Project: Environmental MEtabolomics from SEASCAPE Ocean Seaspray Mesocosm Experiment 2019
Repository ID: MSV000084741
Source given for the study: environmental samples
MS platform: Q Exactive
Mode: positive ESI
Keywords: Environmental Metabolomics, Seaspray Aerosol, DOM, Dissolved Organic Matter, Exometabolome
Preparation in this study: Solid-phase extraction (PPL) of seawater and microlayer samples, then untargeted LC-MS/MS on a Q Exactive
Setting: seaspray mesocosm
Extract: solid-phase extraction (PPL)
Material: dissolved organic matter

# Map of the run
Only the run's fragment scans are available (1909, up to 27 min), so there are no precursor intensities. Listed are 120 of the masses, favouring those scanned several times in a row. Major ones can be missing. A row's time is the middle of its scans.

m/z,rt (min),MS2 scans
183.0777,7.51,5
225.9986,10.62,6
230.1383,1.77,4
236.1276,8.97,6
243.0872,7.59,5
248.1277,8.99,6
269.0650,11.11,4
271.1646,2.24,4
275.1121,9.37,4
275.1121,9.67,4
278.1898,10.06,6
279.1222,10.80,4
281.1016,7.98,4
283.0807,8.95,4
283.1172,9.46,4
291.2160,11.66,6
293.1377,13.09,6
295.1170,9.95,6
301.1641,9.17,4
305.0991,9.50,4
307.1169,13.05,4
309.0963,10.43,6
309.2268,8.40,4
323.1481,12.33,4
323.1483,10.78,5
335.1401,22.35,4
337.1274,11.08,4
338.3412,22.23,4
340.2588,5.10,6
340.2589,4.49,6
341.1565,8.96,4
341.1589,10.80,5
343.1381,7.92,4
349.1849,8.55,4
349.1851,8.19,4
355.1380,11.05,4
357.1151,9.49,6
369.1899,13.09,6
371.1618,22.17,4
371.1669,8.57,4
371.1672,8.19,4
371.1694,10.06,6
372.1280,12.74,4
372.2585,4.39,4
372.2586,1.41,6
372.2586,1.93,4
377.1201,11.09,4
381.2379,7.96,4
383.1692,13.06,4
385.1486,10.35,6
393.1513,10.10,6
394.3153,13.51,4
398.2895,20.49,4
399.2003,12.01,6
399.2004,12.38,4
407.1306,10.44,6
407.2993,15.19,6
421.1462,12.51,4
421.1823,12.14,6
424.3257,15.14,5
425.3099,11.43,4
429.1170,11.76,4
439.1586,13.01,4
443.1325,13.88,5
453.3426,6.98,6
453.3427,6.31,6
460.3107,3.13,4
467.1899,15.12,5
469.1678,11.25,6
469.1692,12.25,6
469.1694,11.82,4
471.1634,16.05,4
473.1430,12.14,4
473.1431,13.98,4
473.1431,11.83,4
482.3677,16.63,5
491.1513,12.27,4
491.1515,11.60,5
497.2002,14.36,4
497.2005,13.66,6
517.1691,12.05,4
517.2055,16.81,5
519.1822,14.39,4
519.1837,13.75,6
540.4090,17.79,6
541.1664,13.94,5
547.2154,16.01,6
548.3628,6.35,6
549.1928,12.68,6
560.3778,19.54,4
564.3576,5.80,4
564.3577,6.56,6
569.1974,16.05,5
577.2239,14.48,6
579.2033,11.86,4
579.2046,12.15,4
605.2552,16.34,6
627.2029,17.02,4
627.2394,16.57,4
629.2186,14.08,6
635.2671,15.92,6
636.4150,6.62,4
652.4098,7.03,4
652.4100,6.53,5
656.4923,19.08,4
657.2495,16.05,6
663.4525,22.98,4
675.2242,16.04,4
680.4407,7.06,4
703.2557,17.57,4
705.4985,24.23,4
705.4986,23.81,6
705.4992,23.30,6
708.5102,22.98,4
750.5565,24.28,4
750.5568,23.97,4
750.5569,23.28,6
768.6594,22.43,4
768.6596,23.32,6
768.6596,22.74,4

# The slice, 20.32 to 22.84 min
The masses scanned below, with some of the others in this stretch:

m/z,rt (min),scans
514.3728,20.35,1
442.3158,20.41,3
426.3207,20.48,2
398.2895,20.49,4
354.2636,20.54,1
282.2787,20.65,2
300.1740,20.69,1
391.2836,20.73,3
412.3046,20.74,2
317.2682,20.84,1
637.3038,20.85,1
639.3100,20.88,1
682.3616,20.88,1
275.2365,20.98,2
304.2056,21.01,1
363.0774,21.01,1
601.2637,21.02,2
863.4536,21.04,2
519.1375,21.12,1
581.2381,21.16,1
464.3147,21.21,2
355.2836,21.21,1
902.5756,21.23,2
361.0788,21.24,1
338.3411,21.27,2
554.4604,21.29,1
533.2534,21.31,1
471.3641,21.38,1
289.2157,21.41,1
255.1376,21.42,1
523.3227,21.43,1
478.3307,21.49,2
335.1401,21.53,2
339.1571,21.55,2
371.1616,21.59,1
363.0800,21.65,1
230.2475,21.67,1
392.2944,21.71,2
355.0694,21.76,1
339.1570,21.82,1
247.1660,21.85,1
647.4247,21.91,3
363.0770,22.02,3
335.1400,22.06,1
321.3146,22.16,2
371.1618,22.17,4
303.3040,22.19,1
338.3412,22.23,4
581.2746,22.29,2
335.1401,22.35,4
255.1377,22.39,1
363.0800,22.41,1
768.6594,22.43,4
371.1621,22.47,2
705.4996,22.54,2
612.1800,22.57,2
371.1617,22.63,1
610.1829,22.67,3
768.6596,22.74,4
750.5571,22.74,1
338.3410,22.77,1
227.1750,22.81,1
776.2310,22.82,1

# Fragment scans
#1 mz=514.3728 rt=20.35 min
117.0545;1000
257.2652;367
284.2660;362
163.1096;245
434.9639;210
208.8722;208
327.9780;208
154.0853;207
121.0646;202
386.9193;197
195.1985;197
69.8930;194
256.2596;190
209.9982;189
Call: Tentative composition C28H52NO7+.

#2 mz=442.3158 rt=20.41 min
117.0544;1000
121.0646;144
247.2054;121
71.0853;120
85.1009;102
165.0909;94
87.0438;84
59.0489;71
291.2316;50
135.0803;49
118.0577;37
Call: [M+NH4]+ of C24H40O6; a weak lead is CCCCCCCCCc1ccc(OCCOCCOCCOCC(=O)OC)cc1 or something close to it. Confidence 0.52.
Structure candidates for C24H40O6 [M+NH4]+, most likely first: CCCCCCCCCc1ccc(OCCOCCOCCOCC(=O)OC)cc1, p=0.43; CCCCCCC(C)(C)c1ccc(OCCOCCOCCOCC(=O)OC)cc1 (in silico), p=0.04; other, p=0.53
Assigned peaks: 291.2316: C19H31O2+; 247.2054: C17H27O+; 165.0909: C10H13O2+; 135.0803: C9H11O+; 121.0646: C8H9O+; 117.0544: C5H9O3+; 87.0438: C4H7O2+; 85.1009: C6H13+; 71.0853: C5H11+; 59.0489: C3H7O+

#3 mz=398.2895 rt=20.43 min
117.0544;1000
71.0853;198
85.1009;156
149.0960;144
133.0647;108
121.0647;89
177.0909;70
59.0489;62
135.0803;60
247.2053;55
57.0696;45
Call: C22H40NO5+; most likely C22H36O5 as [M+NH4]+. No structure assigned. Confidence 0.96.
Assigned peaks: 247.2053: C17H27O+; 177.0909: C11H13O2+; 149.0960: C10H13O+; 135.0803: C9H11O+; 133.0647: C9H9O+; 121.0647: C8H9O+; 117.0544: C5H9O3+; 85.1009: C6H13+; 71.0853: C5H11+; 59.0489: C3H7O+; 57.0696: C4H9+

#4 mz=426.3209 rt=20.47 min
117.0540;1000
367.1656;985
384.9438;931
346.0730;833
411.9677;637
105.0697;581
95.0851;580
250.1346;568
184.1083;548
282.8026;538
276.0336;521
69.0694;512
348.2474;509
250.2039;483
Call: Tentative composition C24H44NO5+.

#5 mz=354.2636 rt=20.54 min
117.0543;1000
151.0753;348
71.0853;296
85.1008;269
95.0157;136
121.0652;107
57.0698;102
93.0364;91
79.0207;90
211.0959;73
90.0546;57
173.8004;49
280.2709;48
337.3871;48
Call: C20H36NO4+; most likely C20H32O4 as [M+NH4]+. No structure assigned. Confidence 0.96.
Assigned peaks: 211.0959: C11H15O4+; 151.0753: C9H11O2+; 121.0652: C8H9O+; 117.0543: C5H9O3+; 85.1008: C6H13+; 71.0853: C5H11+; 57.0698: C4H9+

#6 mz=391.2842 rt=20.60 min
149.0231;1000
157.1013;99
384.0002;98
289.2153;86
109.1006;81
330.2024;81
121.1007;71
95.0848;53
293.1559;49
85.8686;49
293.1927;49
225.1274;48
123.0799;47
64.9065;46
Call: Tentative composition C24H39O4+. Confidence 0.69. Class: Benzene and substituted derivatives.
Assigned peaks: 289.2153: C19H29O2+; 157.1013: C12H13+; 149.0231: C8H5O3+; 123.0799: C8H11O+; 121.1007: C9H13+; 109.1006: C8H13+; 95.0848: C7H11+

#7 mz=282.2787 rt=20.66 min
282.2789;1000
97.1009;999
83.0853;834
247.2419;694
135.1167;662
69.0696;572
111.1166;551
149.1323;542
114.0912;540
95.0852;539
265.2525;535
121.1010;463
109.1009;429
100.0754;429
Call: A weak lead: FA 18:1 amide, C18H35NO, [M+H]+. Confidence 0.52.
Assigned peaks: 282.2789: C18H36NO+ (precursor); 265.2525: C18H33O+ loss of NH3; 247.2419: C18H31+ loss of H2O + NH3; 149.1323: C11H17+; 135.1167: C10H15+; 121.1010: C9H13+; 114.0912: C6H12NO+; 111.1166: C8H15+; 109.1009: C8H13+; 100.0754: C5H10NO+; 97.1009: C7H13+; 95.0852: C7H11+; 83.0853: C6H11+; 69.0696: C5H9+

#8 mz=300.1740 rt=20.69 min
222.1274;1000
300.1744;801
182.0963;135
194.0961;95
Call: Composition C22H22N+; not identified further. Confidence 0.99.
Assigned peaks: 300.1744: C22H22N+ (precursor); 222.1274: C16H16N+ loss of C6H6; 194.0961: C14H12N+; 182.0963: C13H12N+

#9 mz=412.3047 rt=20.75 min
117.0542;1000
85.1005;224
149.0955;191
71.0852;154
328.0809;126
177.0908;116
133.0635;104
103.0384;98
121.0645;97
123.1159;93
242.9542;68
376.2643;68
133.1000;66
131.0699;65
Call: C23H42NO5+; most likely C23H38O5 as [M+NH4]+. No structure assigned. Confidence 0.89.
Assigned peaks: 177.0908: C11H13O2+; 149.0955: C10H13O+; 133.1000: C10H13+; 133.0635: C9H9O+; 131.0699: C6H11O3+; 123.1159: C9H15+; 121.0645: C8H9O+; 117.0542: C5H9O3+; 103.0384: C4H7O3+; 85.1005: C6H13+; 71.0852: C5H11+

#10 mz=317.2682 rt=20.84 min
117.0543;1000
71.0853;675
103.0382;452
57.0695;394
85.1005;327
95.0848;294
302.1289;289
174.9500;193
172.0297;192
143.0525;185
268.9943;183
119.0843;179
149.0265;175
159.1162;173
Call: Composition C18H37O4+; not identified further. Confidence 0.92.
Assigned peaks: 159.1162: C12H15+; 119.0843: C9H11+; 117.0543: C5H9O3+; 103.0382: C4H7O3+; 95.0848: C7H11+; 85.1005: C6H13+; 71.0853: C5H11+; 57.0695: C4H9+

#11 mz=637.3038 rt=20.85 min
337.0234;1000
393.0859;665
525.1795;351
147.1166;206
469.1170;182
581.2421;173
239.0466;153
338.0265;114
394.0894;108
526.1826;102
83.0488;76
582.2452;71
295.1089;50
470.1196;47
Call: C33H51O8P2+; most likely C33H50O8P2 as [M+H]+. No structure assigned. Confidence 0.80. Class: Organic phosphoric acids and derivatives.
Structure candidates for C33H50O8P2 [M+H]+, most likely first: CC(C)(C)c1ccc(OP2(=O)OCC3(CO2)COP(=O)(Oc2ccc(C(C)(C)C)cc2C(C)(C)C)OC3)c(C(C)(C)C)c1, p=0.48; other, p=0.52
Assigned peaks: 581.2421: C29H43O8P2+ loss of C4H8; 525.1795: C25H35O8P2+; 469.1170: C21H27O8P2+; 393.0859: C15H23O8P2+; 337.0234: C11H15O8P2+; 295.1089: C15H20O4P+; 239.0466: C11H12O4P+; 147.1166: C11H15+; 83.0488: C5H7O+

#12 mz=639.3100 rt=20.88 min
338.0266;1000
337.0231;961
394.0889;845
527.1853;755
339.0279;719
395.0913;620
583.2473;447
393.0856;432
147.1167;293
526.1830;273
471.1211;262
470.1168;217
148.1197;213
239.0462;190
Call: Losses from the precursor: C4H8 to 583.2473. Fragments with one fitting formula: 147.1167 C11H15+. No formula scored well. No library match.

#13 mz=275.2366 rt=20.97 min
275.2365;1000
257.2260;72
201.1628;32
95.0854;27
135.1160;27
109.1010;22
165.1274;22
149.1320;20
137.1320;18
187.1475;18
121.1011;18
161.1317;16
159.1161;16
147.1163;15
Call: Composition C19H31O+; not identified further. Confidence 1.00.
Assigned peaks: 275.2365: C19H31O+ (precursor); 257.2260: C19H29+ loss of H2O; 201.1628: C15H21+ loss of C4H10O; 187.1475: C14H19+ loss of C5H12O; 165.1274: C11H17O+; 161.1317: C12H17+; 159.1161: C12H15+; 149.1320: C11H17+; 147.1163: C11H15+; 137.1320: C10H17+; 135.1160: C10H15+; 121.1011: C9H13+; 109.1010: C8H13+; 95.0854: C7H11+

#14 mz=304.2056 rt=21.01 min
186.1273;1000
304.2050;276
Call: Composition C22H26N+; not identified further. Confidence 0.99.
Assigned peaks: 304.2050: C22H26N+ (precursor); 186.1273: C13H16N+

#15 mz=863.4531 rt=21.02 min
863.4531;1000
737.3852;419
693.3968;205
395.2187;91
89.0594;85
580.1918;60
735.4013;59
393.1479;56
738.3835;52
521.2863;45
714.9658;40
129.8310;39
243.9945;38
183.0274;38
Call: C47H68NaO13+; most likely C47H68O13 as [M+Na]+. No structure assigned. Another ion of the same compound would help confirm this. Confidence 0.92.
Assigned peaks: 863.4531: C47H68NaO13+ (precursor); 521.2863: C30H42NaO6+; 395.2187: C23H32NaO4+; 393.1479: C27H21O3+; 183.0274: C8H7O5+

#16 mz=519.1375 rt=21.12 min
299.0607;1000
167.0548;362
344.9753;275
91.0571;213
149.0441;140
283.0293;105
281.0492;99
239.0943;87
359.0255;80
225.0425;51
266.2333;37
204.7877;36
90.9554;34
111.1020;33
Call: Reads as siloxane background ion. Confidence 0.95.

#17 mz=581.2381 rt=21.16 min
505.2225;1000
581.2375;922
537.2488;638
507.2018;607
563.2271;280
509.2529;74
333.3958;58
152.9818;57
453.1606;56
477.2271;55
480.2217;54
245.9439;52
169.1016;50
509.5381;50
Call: C33H33N4O6+; most likely C33H32N4O6 as [M+H]+. No structure assigned. Confidence 0.90. Class: Tetrapyrroles and derivatives.
Structure candidates for C33H32N4O6 [M+H]+, most likely first: CCC1=C(C)c2cc3nc(cc4[nH]c(c5c6[nH]c(cc1n2)c(C)c6C(=O)OC5=O)C(CCC(=O)OC)C4C)C(C)=C3C=O, p=0.10; other, p=0.90
Assigned peaks: 581.2375: C33H33N4O6+ (precursor); 563.2271: C33H31N4O5+ loss of H2O; 537.2488: C32H33N4O4+ loss of CO2; 509.2529: C31H33N4O3+ loss of C2O3; 507.2018: C30H27N4O4+ loss of C3H6O2; 505.2225: C31H29N4O3+ loss of C2H4O3; 169.1016: C13H13+

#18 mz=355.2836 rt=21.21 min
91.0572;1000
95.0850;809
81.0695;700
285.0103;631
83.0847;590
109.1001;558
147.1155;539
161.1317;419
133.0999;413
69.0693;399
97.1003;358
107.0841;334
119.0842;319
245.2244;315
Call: Composition C21H39O4+; not identified further. A better scan would help confirm this. Confidence 0.98.
Assigned peaks: 161.1317: C12H17+; 147.1155: C11H15+; 133.0999: C10H13+; 119.0842: C9H11+; 109.1001: C8H13+; 97.1003: C7H13+; 95.0850: C7H11+; 83.0847: C6H11+; 81.0695: C6H9+; 69.0693: C5H9+

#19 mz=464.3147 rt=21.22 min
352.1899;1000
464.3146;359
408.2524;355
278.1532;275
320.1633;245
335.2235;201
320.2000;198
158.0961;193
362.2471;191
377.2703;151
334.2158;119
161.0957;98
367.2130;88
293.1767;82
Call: Composition C30H42NO3+; not identified further. Confidence 0.92.
Assigned peaks: 464.3146: C30H42NO3+ (precursor); 408.2524: C26H34NO3+ loss of C4H8; 377.2703: C26H35NO+•; 362.2471: C25H32NO+; 352.1899: C22H26NO3+; 335.2235: C23H29NO+•; 334.2158: C23H28NO+; 320.2000: C22H26NO+; 320.1633: C21H22NO2+; 278.1532: C19H20NO+; 161.0957: C11H13O+; 158.0961: C11H12N+

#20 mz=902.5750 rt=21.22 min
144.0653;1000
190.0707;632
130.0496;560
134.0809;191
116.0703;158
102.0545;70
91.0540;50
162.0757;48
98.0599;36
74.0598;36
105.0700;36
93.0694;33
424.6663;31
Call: Fragments with one fitting formula: 144.0653 C6H10NO3+, 134.0809 C5H12NO3+, 130.0496 C5H8NO3+, 116.0703 C5H10NO2+, 102.0545 C4H8NO2+. No formula scored well. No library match.

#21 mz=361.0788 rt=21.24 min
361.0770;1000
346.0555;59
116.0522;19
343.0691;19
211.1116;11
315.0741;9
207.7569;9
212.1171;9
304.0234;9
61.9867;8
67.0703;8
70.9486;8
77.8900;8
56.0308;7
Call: Losses from the precursor: H2O to 343.0691, CH2O2 to 315.0741. No formula scored well. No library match.

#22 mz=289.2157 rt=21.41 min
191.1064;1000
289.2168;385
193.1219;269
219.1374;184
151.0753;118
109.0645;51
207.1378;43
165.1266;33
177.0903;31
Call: Composition C19H29O2+; not identified further. Confidence 1.00.
Assigned peaks: 289.2168: C19H29O2+ (precursor); 219.1374: C14H19O2+ loss of C5H10; 207.1378: C13H19O2+ loss of C6H10; 193.1219: C12H17O2+ loss of C7H12; 191.1064: C12H15O2+ loss of C7H14; 151.0753: C9H11O2+; 109.0645: C7H9O+

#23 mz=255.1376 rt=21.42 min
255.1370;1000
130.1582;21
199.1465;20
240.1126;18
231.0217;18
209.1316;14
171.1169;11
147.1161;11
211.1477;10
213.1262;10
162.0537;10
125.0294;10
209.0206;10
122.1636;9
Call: Composition C17H19O2+; not identified further. A better scan would help confirm this.

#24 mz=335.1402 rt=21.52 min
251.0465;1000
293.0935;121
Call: C18H24O4P+; most likely C18H23O4P as [M+H]+. No structure assigned. Confidence 0.98.
Structure candidates for C18H23O4P [M+H]+, most likely first: bis(2-propan-2-ylphenyl) hydrogen phosphate, CC(C)c1ccccc1OP(=O)(O)Oc1ccccc1C(C)C, p=0.06; bis(4-propan-2-ylphenyl) hydrogen phosphate, CC(C)c1ccc(OP(=O)(O)Oc2ccc(C(C)C)cc2)cc1, p=0.06; bis(3-propan-2-ylphenyl) hydrogen phosphate, CC(C)c1cccc(OP(=O)(O)Oc2cccc(C(C)C)c2)c1, p=0.06; other, p=0.82
Assigned peaks: 293.0935: C15H18O4P+ loss of C3H6; 251.0465: C12H12O4P+ loss of C6H12

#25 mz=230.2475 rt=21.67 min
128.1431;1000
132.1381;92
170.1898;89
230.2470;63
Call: Composition C14H32NO+; not identified further. Confidence 0.99.
Assigned peaks: 230.2470: C14H32NO+ (precursor); 170.1898: C11H24N+ loss of C3H8O; 132.1381: C7H18NO+ loss of C7H14; 128.1431: C8H18N+

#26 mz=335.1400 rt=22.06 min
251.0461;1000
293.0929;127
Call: C18H24O4P+; most likely C18H23O4P as [M+H]+. No structure assigned. Confidence 0.98. Class: Organic phosphoric acids and derivatives.
Structure candidates for C18H23O4P [M+H]+, most likely first: bis(2-propan-2-ylphenyl) hydrogen phosphate, CC(C)c1ccccc1OP(=O)(O)Oc1ccccc1C(C)C, p=0.06; bis(4-propan-2-ylphenyl) hydrogen phosphate, CC(C)c1ccc(OP(=O)(O)Oc2ccc(C(C)C)cc2)cc1, p=0.06; bis(3-propan-2-ylphenyl) hydrogen phosphate, CC(C)c1cccc(OP(=O)(O)Oc2cccc(C(C)C)c2)c1, p=0.06; other, p=0.82
Assigned peaks: 293.0929: C15H18O4P+ loss of C3H6; 251.0461: C12H12O4P+ loss of C6H12

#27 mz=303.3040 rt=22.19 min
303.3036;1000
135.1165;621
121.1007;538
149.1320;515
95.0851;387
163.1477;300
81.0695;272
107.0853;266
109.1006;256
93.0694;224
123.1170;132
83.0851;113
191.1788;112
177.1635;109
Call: Composition C22H39+; not identified further. Confidence 1.00.
Assigned peaks: 303.3036: C22H39+ (precursor); 191.1788: C14H23+; 177.1635: C13H21+; 163.1477: C12H19+; 149.1320: C11H17+; 135.1165: C10H15+; 123.1170: C9H15+; 121.1007: C9H13+; 109.1006: C8H13+; 107.0853: C8H11+; 95.0851: C7H11+; 93.0694: C7H9+; 83.0851: C6H11+; 81.0695: C6H9+

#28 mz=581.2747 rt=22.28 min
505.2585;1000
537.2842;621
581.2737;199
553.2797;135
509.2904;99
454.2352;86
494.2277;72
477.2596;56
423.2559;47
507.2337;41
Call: C34H37N4O5+; most likely C34H36N4O5 as [M+H]+. No structure assigned. Confidence 0.88. Class: Tetrapyrroles and derivatives.
Structure candidates for C34H36N4O5 [M+H]+, most likely first: C=CC1=C(C)c2cc3nc(c4c5[nH]c(cc6[nH]c(cc1n2)C(C)C6CC)c(C)c5C(=O)OC4=O)C(CCC(=O)OC)C3C, p=0.41; C=Cc1c2[nH]c(c1C)C=C1NC(=C3c4[nH]c(c(C)c4C(=O)C3C(=O)O)C=c3[nH]c(c(C)c3CC)=C2)C(CCC(=O)O)C1C, p=0.08; other, p=0.51
Assigned peaks: 581.2737: C34H37N4O5+ (precursor); 553.2797: C33H37N4O4+ loss of CO; 537.2842: C33H37N4O3+ loss of CO2; 509.2904: C32H37N4O2+ loss of C2O3; 505.2585: C32H33N4O2+ loss of C2H4O3

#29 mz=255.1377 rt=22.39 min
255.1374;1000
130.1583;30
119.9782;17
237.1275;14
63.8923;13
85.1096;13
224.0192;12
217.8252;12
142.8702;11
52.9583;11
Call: Tentative composition C17H19O2+. A better scan would help confirm this.

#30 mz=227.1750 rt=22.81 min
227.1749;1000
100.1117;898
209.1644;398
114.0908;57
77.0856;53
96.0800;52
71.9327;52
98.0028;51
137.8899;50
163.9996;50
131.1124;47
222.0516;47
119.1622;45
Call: C12H23N2O2+; most likely C12H22N2O2 as [M+H]+. No structure assigned. Confidence 0.80.
Structure candidates for C12H22N2O2 [M+H]+, most likely first: 1,8-diazacyclotetradecane-2,7-dione, O=C1CCCCC(=O)NCCCCCCN1, p=0.36; other, p=0.64
Assigned peaks: 227.1749: C12H23N2O2+ (precursor); 209.1644: C12H21N2O+ loss of H2O; 114.0908: C6H12NO+; 100.1117: C6H14N+; 96.0800: C6H10N+

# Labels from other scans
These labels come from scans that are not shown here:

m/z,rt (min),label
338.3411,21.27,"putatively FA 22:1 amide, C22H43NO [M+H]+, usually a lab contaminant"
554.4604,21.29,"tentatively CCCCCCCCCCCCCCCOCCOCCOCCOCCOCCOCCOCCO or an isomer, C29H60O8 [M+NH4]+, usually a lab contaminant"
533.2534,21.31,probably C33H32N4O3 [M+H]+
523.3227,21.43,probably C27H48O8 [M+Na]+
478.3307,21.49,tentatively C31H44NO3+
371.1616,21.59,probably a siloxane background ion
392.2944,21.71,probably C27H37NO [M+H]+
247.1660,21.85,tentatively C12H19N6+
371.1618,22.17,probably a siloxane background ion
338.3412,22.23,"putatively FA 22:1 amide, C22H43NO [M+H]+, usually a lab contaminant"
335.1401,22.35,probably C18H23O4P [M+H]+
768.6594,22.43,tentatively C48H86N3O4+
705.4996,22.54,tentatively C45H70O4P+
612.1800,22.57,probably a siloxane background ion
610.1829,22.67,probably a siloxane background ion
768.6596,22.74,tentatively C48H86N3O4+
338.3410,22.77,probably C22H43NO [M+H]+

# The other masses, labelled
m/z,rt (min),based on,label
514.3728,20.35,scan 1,tentatively C28H52NO7+
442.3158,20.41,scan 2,"tentatively CCCCCCCCCc1ccc(OCCOCCOCCOCC(=O)OC)cc1 or an isomer, C24H40O6 [M+NH4]+, usually a lab contaminant"
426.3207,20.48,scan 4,tentatively C24H44NO5+
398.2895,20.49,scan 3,probably C22H36O5 [M+NH4]+
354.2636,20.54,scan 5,probably C20H32O4 [M+NH4]+
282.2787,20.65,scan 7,"tentatively FA 18:1 amide, C18H35NO [M+H]+, usually a lab contaminant"
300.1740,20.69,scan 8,C22H22N+
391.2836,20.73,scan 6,tentatively C24H39O4+
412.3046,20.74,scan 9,probably C23H38O5 [M+NH4]+
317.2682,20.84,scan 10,C18H37O4+
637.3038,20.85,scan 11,probably C33H50O8P2 [M+H]+
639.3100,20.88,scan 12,unassigned
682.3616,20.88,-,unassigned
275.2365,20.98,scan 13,C19H31O+
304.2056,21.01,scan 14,C22H26N+
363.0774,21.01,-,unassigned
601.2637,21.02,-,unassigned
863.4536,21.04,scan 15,probably C47H68O13 [M+Na]+
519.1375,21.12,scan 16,probably a siloxane background ion
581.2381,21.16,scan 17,probably C33H32N4O6 [M+H]+
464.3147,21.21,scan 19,C30H42NO3+
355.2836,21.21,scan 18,probably C21H39O4+
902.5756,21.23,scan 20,unassigned
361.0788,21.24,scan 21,unassigned
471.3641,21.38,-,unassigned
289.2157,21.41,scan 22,C19H29O2+
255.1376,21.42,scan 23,probably C17H19O2+
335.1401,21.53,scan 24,probably C18H23O4P [M+H]+
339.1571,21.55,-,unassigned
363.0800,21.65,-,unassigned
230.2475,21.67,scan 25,C14H32NO+
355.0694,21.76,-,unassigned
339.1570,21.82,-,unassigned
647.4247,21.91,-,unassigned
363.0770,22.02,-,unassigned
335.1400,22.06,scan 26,probably C18H23O4P [M+H]+
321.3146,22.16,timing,"probably [M+H-NH3]+ of the molecule that gives 338.3412 (putatively FA 22:1 amide), usually a lab contaminant"
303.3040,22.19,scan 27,C22H39+
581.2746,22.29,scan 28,probably C34H36N4O5 [M+H]+
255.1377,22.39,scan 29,tentatively C17H19O2+
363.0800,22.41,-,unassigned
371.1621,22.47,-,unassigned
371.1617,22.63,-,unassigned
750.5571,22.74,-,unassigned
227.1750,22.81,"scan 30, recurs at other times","probably C12H22N2O2 [M+H]+ (perhaps background, or a peak's tail)"
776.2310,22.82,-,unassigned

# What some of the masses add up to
- At 22.23 min, 2 masses probably come from one molecule, putatively FA 22:1 amide (C22H43NO), usually a lab contaminant: 338.3412 [M+H]+ and 321.3146 [M+H-NH3]+.